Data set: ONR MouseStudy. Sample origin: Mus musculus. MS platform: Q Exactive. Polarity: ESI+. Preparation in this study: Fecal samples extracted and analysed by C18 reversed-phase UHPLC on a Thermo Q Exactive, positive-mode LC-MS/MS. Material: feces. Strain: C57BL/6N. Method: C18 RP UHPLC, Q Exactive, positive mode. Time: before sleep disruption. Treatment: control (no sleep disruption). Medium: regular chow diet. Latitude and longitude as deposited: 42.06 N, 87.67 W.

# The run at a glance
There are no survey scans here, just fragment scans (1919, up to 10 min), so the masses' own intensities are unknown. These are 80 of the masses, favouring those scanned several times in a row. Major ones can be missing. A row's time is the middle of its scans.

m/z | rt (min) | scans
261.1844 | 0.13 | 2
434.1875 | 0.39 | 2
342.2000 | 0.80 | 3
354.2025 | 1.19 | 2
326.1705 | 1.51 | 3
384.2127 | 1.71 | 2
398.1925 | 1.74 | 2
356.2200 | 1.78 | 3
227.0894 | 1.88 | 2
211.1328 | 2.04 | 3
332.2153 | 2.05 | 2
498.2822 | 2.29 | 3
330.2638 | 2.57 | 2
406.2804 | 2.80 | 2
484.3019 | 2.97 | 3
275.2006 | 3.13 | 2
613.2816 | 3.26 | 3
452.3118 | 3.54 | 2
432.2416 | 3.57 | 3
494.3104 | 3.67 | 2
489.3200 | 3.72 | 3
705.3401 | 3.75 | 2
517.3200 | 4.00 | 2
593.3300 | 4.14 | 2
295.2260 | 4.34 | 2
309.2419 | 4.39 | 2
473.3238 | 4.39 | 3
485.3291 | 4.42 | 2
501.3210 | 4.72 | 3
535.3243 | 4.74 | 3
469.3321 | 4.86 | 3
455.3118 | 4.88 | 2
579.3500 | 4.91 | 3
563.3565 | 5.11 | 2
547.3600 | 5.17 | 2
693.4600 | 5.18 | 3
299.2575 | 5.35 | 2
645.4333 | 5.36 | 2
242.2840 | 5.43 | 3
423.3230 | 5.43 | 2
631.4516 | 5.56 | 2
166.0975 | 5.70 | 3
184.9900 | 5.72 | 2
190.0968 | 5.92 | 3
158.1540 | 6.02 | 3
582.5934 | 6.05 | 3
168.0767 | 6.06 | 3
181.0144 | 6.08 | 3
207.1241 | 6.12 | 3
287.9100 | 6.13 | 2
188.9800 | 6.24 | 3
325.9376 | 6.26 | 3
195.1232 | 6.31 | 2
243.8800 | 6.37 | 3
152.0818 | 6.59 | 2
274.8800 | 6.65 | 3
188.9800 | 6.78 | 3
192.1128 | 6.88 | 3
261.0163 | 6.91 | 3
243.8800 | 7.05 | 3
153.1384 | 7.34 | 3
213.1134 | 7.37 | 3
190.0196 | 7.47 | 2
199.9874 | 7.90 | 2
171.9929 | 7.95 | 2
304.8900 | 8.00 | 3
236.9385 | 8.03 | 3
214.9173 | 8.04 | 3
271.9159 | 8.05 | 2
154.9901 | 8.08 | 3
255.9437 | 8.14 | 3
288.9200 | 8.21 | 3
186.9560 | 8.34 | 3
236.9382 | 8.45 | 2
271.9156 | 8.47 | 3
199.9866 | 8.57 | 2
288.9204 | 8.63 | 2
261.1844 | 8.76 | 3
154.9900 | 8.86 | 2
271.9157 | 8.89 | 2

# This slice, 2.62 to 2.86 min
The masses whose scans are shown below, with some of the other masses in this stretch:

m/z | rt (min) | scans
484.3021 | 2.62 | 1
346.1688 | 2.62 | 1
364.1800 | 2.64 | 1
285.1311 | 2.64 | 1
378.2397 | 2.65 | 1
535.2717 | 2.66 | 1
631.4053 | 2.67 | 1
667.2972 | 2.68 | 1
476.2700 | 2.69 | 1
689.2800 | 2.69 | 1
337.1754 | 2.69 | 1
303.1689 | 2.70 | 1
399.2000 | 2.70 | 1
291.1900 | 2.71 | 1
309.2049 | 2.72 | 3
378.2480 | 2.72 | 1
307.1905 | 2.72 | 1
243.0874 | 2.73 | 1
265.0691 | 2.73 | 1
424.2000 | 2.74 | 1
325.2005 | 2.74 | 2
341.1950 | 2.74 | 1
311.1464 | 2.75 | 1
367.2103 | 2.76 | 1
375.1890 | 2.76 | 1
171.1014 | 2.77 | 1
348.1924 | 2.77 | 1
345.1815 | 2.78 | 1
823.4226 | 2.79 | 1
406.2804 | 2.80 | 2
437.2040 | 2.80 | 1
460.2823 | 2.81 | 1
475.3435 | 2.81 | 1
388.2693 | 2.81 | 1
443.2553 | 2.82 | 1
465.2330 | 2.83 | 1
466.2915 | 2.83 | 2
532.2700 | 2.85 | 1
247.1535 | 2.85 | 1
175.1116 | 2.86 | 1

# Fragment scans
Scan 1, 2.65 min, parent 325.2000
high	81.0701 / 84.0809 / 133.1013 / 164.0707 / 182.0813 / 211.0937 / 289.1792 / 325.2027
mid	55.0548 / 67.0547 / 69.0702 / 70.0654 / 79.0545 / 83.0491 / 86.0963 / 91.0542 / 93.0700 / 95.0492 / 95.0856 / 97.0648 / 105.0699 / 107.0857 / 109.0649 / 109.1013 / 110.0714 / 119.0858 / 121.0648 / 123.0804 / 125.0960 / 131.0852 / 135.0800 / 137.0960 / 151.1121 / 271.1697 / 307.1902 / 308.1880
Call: Losses from the precursor: H2O to 307.1902, 2 H2O to 289.1792, 3 H2O to 271.1697. Small ions: 131.0852 C10H11+, 119.0858 C9H11+, 109.1013 C8H13+, 107.0857 C8H11+, 105.0699 C8H9+, 95.0856 C7H11+, 93.0700 C7H9+, 91.0542 C7H7+, 86.0963 C5H12N+, 84.0809 C5H10N+, 81.0701 C6H9+, 79.0545 C6H7+, 70.0654 C4H8N+, 69.0702 C5H9+, 67.0547 C5H7+, 55.0548 C4H7+. Commonly read as 91.0542 (benzyl or tropylium), 86.0963 (leucine or isoleucine immonium), 84.0809 (lysine or pipecolate immonium), though other structures fit. No confident formula. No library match.

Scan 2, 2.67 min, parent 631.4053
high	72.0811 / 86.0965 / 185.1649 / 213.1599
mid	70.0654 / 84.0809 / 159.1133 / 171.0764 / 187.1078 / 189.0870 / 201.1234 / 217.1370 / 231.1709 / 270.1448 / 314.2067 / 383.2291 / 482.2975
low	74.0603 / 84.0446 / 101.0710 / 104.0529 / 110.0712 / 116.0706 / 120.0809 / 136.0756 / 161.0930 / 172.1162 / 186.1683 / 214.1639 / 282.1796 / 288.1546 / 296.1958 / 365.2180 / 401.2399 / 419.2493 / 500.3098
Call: [M+H]+ of C29H54N6O9; a weak lead is CC(C)CC(N)C(=O)NC(C(=O)NC(C(=O)NC(C(=O)NC(CO)C(=O)NC(CC(C)C)C(=O)O)C(C)C)C(C)O)C(C)C or something close to it.
Peak assignments: 70.0654 C4H8N+; 72.0811 C4H10N+; 74.0603 C3H8NO+; 84.0446 C4H6NO+; 84.0809 C5H10N+; 86.0965 C5H12N+; 101.0710 C4H9N2O+; 110.0712 C5H8N3+; 116.0706 C5H10NO2+; 120.0809 C8H10N+; 136.0756 C8H10NO+; 159.1133 C7H15N2O2+; 171.0764 C7H11N2O3+; 185.1649 C10H21N2O+; 187.1078 C8H15N2O3+; 201.1234 C9H17N2O3+; 213.1599 C11H21N2O2+; 231.1709 C11H23N2O3+; 270.1448 C12H20N3O4+; 288.1546 C12H22N3O5+; 314.2067 C15H28N3O4+; 401.2399 C18H33N4O6+; 482.2975 C23H40N5O6+

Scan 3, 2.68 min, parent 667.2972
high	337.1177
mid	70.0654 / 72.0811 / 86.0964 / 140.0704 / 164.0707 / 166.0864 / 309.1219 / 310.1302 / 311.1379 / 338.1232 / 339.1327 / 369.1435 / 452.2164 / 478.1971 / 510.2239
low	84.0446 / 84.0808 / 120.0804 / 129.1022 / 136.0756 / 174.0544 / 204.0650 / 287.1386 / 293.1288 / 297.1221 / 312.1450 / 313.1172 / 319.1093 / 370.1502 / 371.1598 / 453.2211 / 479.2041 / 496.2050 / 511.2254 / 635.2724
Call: Tentative composition C34H43N4O10+.
Peak assignments: 70.0654 C4H8N+; 72.0811 C4H10N+; 84.0446 C4H6NO+; 84.0808 C5H10N+; 86.0964 C5H12N+; 120.0804 C8H10N+; 136.0756 C8H10NO+; 140.0704 C7H10NO2+; 164.0707 C9H10NO2+; 166.0864 C9H12NO2+; 174.0544 C10H8NO2+; 204.0650 C11H10NO3+; 287.1386 C16H19N2O3+; 297.1221 C17H17N2O3+; 309.1219 C18H17N2O3+; 310.1302 C15H20NO6+; 311.1379 C18H19N2O3+; 312.1450 C15H22NO6+; 313.1172 C17H17N2O4+; 337.1177 C19H17N2O4+; 339.1327 C19H19N2O4+; 369.1435 C20H21N2O5+; 370.1502 C17H24NO8+; 371.1598 C20H23N2O5+; 452.2164 C25H30N3O5+; 478.1971 C26H28N3O6+; 635.2724 C33H39N4O9+

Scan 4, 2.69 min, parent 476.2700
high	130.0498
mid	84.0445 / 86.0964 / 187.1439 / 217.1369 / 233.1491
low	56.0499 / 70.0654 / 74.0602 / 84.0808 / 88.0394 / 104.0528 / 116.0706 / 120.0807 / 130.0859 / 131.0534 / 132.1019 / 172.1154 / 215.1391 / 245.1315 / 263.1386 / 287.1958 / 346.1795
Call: Small ions: 130.0498 C5H8NO3+, 120.0807 C8H10N+, 116.0706 C5H10NO2+, 88.0394 C3H6NO2+, 86.0964 C5H12N+, 84.0445 C4H6NO+, 74.0602 C3H8NO+. Commonly read as 84.0445 (glutamate or glutamine fragment), though other structures fit. No confident formula. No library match.

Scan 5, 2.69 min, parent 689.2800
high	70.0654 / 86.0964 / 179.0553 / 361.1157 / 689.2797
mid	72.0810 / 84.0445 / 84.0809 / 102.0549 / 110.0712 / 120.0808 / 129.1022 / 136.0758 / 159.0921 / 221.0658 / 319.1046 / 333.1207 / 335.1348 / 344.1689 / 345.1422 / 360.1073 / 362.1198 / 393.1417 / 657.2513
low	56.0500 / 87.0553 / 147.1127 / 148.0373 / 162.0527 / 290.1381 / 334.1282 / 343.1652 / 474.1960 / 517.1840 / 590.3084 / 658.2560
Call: Tentative composition C34H42N4NaO10+.
Peak assignments: 56.0500 C3H6N+; 70.0654 C4H8N+; 72.0810 C4H10N+; 84.0445 C4H6NO+; 84.0809 C5H10N+; 86.0964 C5H12N+; 87.0553 C3H7N2O+; 102.0549 C4H8NO2+; 110.0712 C5H8N3+; 120.0808 C8H10N+; 129.1022 C6H13N2O+; 136.0758 C8H10NO+; 147.1127 C6H15N2O2+; 148.0373 C6H7NNaO2+; 159.0921 C10H11N2+; 162.0527 C7H9NNaO2+; 657.2513 C33H38N4NaO9+; 689.2797 C34H42N4NaO10+ (precursor)

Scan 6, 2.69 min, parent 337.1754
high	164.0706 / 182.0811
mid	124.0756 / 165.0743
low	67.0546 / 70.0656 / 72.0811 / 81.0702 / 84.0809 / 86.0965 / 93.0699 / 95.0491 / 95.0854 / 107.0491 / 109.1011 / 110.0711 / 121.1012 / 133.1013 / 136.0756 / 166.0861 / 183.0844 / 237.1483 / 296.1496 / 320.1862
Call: Tentative composition C17H25N2O5+. Another ion of the same compound would help confirm this.
Peak assignments: 84.0809 C5H10N+; 86.0965 C5H12N+; 124.0756 C7H10NO+; 136.0756 C8H10NO+; 164.0706 C9H10NO2+; 182.0811 C9H12NO3+

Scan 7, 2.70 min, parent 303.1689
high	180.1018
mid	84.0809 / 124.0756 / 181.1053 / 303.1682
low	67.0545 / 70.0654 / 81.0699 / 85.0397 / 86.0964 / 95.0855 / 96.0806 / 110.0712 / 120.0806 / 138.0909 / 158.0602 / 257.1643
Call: Tentative composition C17H23N2O3+.
Peak assignments: 84.0809 C5H10N+; 85.0397 C3H5N2O+; 124.0756 C7H10NO+; 158.0602 C10H8NO+; 180.1018 C10H14NO2+; 257.1643 C16H21N2O+; 303.1682 C17H23N2O3+ (precursor)

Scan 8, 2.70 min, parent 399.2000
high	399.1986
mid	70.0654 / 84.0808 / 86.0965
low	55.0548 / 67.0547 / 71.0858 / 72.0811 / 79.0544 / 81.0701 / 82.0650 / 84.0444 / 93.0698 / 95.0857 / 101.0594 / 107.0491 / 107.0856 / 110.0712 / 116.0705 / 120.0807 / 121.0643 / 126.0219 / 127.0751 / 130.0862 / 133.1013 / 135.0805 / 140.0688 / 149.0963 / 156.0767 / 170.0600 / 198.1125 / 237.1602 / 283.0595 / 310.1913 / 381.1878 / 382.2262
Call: Small ions: 120.0807 C8H10N+, 116.0705 C5H10NO2+, 107.0856 C8H11+, 95.0857 C7H11+, 93.0698 C7H9+, 86.0965 C5H12N+, 84.0808 C5H10N+, 84.0444 C4H6NO+, 82.0650 C5H8N+, 81.0701 C6H9+, 79.0544 C6H7+, 72.0811 C4H10N+, 71.0858 C5H11+, 70.0654 C4H8N+, 67.0547 C5H7+, 55.0548 C4H7+. Commonly read as 120.0807 (phenylalanine immonium), 86.0965 (leucine or isoleucine immonium), 84.0808 (lysine or pipecolate immonium), though other structures fit. Ranked ion formulas (unconfirmed): C19H28N4NaO4+ 0.09. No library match.

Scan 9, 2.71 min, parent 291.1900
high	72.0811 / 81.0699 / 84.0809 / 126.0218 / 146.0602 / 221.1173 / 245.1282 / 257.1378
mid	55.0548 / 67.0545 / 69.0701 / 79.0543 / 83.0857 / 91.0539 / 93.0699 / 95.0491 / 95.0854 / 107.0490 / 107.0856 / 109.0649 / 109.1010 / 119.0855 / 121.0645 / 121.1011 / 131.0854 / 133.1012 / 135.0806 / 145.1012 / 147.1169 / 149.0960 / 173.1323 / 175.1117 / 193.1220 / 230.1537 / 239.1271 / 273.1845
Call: Small ions: 173.1323 C13H17+, 147.1169 C11H15+, 145.1012 C11H13+, 131.0854 C10H11+, 119.0855 C9H11+, 109.1010 C8H13+, 107.0856 C8H11+, 95.0854 C7H11+, 93.0699 C7H9+, 91.0539 C7H7+, 84.0809 C5H10N+, 83.0857 C6H11+, 81.0699 C6H9+, 79.0543 C6H7+, 72.0811 C4H10N+, 69.0701 C5H9+, 67.0545 C5H7+, 55.0548 C4H7+. Commonly read as 91.0539 (benzyl or tropylium), 84.0809 (lysine or pipecolate immonium), though other structures fit. No confident formula. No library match.

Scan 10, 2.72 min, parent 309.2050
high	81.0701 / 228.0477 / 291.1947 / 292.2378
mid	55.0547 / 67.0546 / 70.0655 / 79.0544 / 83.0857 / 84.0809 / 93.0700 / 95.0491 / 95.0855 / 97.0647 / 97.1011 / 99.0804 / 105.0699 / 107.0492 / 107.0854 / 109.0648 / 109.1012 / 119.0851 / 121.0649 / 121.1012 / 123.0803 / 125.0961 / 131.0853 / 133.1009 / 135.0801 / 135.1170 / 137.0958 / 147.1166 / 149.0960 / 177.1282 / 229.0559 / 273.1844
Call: Losses from the precursor: H2O to 291.1947, 2 H2O to 273.1844. Small ions: 147.1166 C11H15+, 135.1170 C10H15+, 131.0853 C10H11+, 119.0851 C9H11+, 109.1012 C8H13+, 107.0854 C8H11+, 105.0699 C8H9+, 97.1011 C7H13+, 95.0855 C7H11+, 93.0700 C7H9+, 84.0809 C5H10N+, 83.0857 C6H11+, 81.0701 C6H9+, 79.0544 C6H7+, 70.0655 C4H8N+, 67.0546 C5H7+, 55.0547 C4H7+. Commonly read as 84.0809 (lysine or pipecolate immonium), 70.0655 (proline immonium), though other structures fit. No confident formula. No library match.

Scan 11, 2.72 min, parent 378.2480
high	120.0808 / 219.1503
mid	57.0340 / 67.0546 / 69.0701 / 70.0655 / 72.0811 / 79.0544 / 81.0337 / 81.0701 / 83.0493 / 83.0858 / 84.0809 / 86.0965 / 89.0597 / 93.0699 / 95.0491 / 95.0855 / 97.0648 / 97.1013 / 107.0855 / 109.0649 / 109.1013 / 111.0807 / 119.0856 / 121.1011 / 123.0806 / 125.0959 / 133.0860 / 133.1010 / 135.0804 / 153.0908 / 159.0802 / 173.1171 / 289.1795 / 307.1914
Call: Tentative composition C18H36NO7+.
Peak assignments: 57.0340 C3H5O+; 67.0546 C5H7+; 69.0701 C5H9+; 79.0544 C6H7+; 81.0337 C5H5O+; 81.0701 C6H9+; 83.0493 C5H7O+; 83.0858 C6H11+; 89.0597 C4H9O2+; 93.0699 C7H9+; 95.0491 C6H7O+; 95.0855 C7H11+; 97.0648 C6H9O+; 97.1013 C7H13+; 107.0855 C8H11+; 109.0649 C7H9O+; 109.1013 C8H13+; 111.0807 C7H11O+; 119.0856 C9H11+; 123.0806 C8H11O+; 125.0959 C8H13O+; 135.0804 C9H11O+; 153.0908 C9H13O2+; 159.0802 C11H11O+; 173.1171 C9H17O3+; 289.1795 C18H25O3+; 307.1914 C18H27O4+

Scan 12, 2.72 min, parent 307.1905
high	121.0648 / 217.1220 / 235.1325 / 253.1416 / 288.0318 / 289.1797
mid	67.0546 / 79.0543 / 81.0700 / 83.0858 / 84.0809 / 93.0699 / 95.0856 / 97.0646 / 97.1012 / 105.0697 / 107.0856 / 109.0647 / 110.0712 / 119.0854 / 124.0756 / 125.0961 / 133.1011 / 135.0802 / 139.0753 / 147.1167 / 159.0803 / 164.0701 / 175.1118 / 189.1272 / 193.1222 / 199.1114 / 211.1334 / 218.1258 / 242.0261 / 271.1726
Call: Losses from the precursor: H2O to 289.1797. Small ions: 147.1167 C11H15+, 119.0854 C9H11+, 107.0856 C8H11+, 105.0697 C8H9+, 97.1012 C7H13+, 95.0856 C7H11+, 93.0699 C7H9+, 84.0809 C5H10N+, 83.0858 C6H11+, 81.0700 C6H9+, 79.0543 C6H7+, 67.0546 C5H7+. Commonly read as 84.0809 (lysine or pipecolate immonium), though other structures fit. No confident formula. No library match.

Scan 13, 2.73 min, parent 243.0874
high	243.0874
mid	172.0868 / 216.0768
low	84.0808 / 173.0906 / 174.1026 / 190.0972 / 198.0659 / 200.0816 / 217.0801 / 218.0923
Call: [M+H]+, C12H10N4O2, c1(C)cc2nc3nc(O)nc(O)c3nc2cc1C, lumichrome [level 2] Isomers are not excluded. (Organoheterocyclic compounds / Pteridines and derivatives).
Peak assignments: 172.0868 C10H10N3+; 198.0659 C11H8N3O+; 200.0816 C11H10N3O+; 216.0768 C11H10N3O2+; 243.0874 C12H11N4O2+ (precursor)

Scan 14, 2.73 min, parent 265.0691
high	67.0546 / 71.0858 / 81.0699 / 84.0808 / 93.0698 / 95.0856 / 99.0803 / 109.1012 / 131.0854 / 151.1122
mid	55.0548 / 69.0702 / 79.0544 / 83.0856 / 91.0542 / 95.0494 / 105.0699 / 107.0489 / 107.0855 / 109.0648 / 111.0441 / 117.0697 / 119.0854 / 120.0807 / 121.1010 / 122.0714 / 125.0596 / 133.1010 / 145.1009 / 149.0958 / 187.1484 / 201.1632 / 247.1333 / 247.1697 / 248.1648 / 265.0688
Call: Comes out with scan 13, and together they fit one molecule, C12H10N4O2, as [M+H]+ there and [M+Na]+ here. The ion is then C12H10N4NaO2+.

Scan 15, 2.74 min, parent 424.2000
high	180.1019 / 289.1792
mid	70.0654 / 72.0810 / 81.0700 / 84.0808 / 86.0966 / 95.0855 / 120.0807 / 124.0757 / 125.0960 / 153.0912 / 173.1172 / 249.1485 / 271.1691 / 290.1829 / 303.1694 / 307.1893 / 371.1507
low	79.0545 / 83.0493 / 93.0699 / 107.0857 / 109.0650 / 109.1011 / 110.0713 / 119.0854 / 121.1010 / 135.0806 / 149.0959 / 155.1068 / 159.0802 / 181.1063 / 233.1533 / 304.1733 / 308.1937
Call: Small ions: 120.0807 C8H10N+, 119.0854 C9H11+, 109.1011 C8H13+, 107.0857 C8H11+, 95.0855 C7H11+, 93.0699 C7H9+, 86.0966 C5H12N+, 84.0808 C5H10N+, 81.0700 C6H9+, 79.0545 C6H7+, 72.0810 C4H10N+, 70.0654 C4H8N+. Commonly read as 86.0966 (leucine or isoleucine immonium), 84.0808 (lysine or pipecolate immonium), 70.0654 (proline immonium), though other structures fit. No confident formula. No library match.

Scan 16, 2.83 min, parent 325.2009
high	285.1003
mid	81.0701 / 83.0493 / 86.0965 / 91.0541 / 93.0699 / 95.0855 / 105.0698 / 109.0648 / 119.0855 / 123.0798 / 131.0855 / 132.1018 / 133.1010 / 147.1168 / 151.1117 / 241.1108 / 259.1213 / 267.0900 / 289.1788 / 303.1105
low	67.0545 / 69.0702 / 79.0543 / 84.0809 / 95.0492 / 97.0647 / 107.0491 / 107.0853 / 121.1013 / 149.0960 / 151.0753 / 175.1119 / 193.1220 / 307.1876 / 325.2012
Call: Losses from the precursor: 2 H2O to 289.1788. Small ions: 147.1168 C11H15+, 131.0855 C10H11+, 119.0855 C9H11+, 107.0853 C8H11+, 105.0698 C8H9+, 95.0855 C7H11+, 93.0699 C7H9+, 91.0541 C7H7+, 86.0965 C5H12N+, 84.0809 C5H10N+, 81.0701 C6H9+, 79.0543 C6H7+, 69.0702 C5H9+, 67.0545 C5H7+. Commonly read as 86.0965 (leucine or isoleucine immonium), though other structures fit. No confident formula. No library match.

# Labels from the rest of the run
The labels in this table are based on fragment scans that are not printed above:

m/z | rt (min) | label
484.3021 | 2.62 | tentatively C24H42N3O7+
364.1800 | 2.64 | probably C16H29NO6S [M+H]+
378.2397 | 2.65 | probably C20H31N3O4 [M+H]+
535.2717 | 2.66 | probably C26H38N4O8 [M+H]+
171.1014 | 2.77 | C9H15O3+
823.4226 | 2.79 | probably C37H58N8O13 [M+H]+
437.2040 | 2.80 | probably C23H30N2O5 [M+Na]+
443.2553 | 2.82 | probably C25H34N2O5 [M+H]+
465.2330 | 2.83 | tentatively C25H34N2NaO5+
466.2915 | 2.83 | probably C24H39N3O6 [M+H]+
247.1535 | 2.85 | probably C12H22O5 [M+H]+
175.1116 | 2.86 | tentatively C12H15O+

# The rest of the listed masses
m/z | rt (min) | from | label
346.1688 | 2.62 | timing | probably [M+H-H2O]+ of the molecule that gives 364.1800 (C16H29NO6S)
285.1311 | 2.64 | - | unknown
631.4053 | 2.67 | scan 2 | tentatively CC(C)CC(N)C(=O)NC(C(=O)NC(C(=O)NC(C(=O)NC(CO)C(=O)NC(CC(C)C)C(=O)O)C(C)C)C(C)O)C(C)C or an isomer, C29H54N6O9 [M+H]+
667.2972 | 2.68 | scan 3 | tentatively C34H43N4O10+
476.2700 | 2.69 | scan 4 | unknown
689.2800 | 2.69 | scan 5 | tentatively C34H42N4NaO10+
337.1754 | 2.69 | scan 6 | tentatively C17H25N2O5+
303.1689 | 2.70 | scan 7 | tentatively C17H23N2O3+
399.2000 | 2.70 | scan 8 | unknown
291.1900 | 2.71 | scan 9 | unknown
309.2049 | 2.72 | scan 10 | unknown
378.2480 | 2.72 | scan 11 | tentatively C18H36NO7+
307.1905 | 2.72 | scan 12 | unknown
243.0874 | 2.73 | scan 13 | putatively lumichrome, C12H10N4O2 [M+H]+
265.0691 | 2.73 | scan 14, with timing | probably [M+Na]+ of the molecule that gives 243.0874 (putatively lumichrome)
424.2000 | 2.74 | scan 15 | unknown
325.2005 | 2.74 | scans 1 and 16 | unknown
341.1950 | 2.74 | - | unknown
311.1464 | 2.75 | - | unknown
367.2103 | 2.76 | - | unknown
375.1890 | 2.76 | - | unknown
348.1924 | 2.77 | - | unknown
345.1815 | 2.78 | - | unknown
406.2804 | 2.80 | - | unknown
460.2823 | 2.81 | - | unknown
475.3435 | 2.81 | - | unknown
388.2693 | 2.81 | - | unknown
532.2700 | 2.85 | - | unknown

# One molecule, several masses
- At 2.64 min, 2 masses probably come from one molecule, C16H29NO6S: 364.1800 [M+H]+ and 346.1688 [M+H-H2O]+.
- At 2.73 min, 2 masses probably come from one molecule, putatively lumichrome (C12H10N4O2): 243.0874 [M+H]+ and 265.0691 [M+Na]+.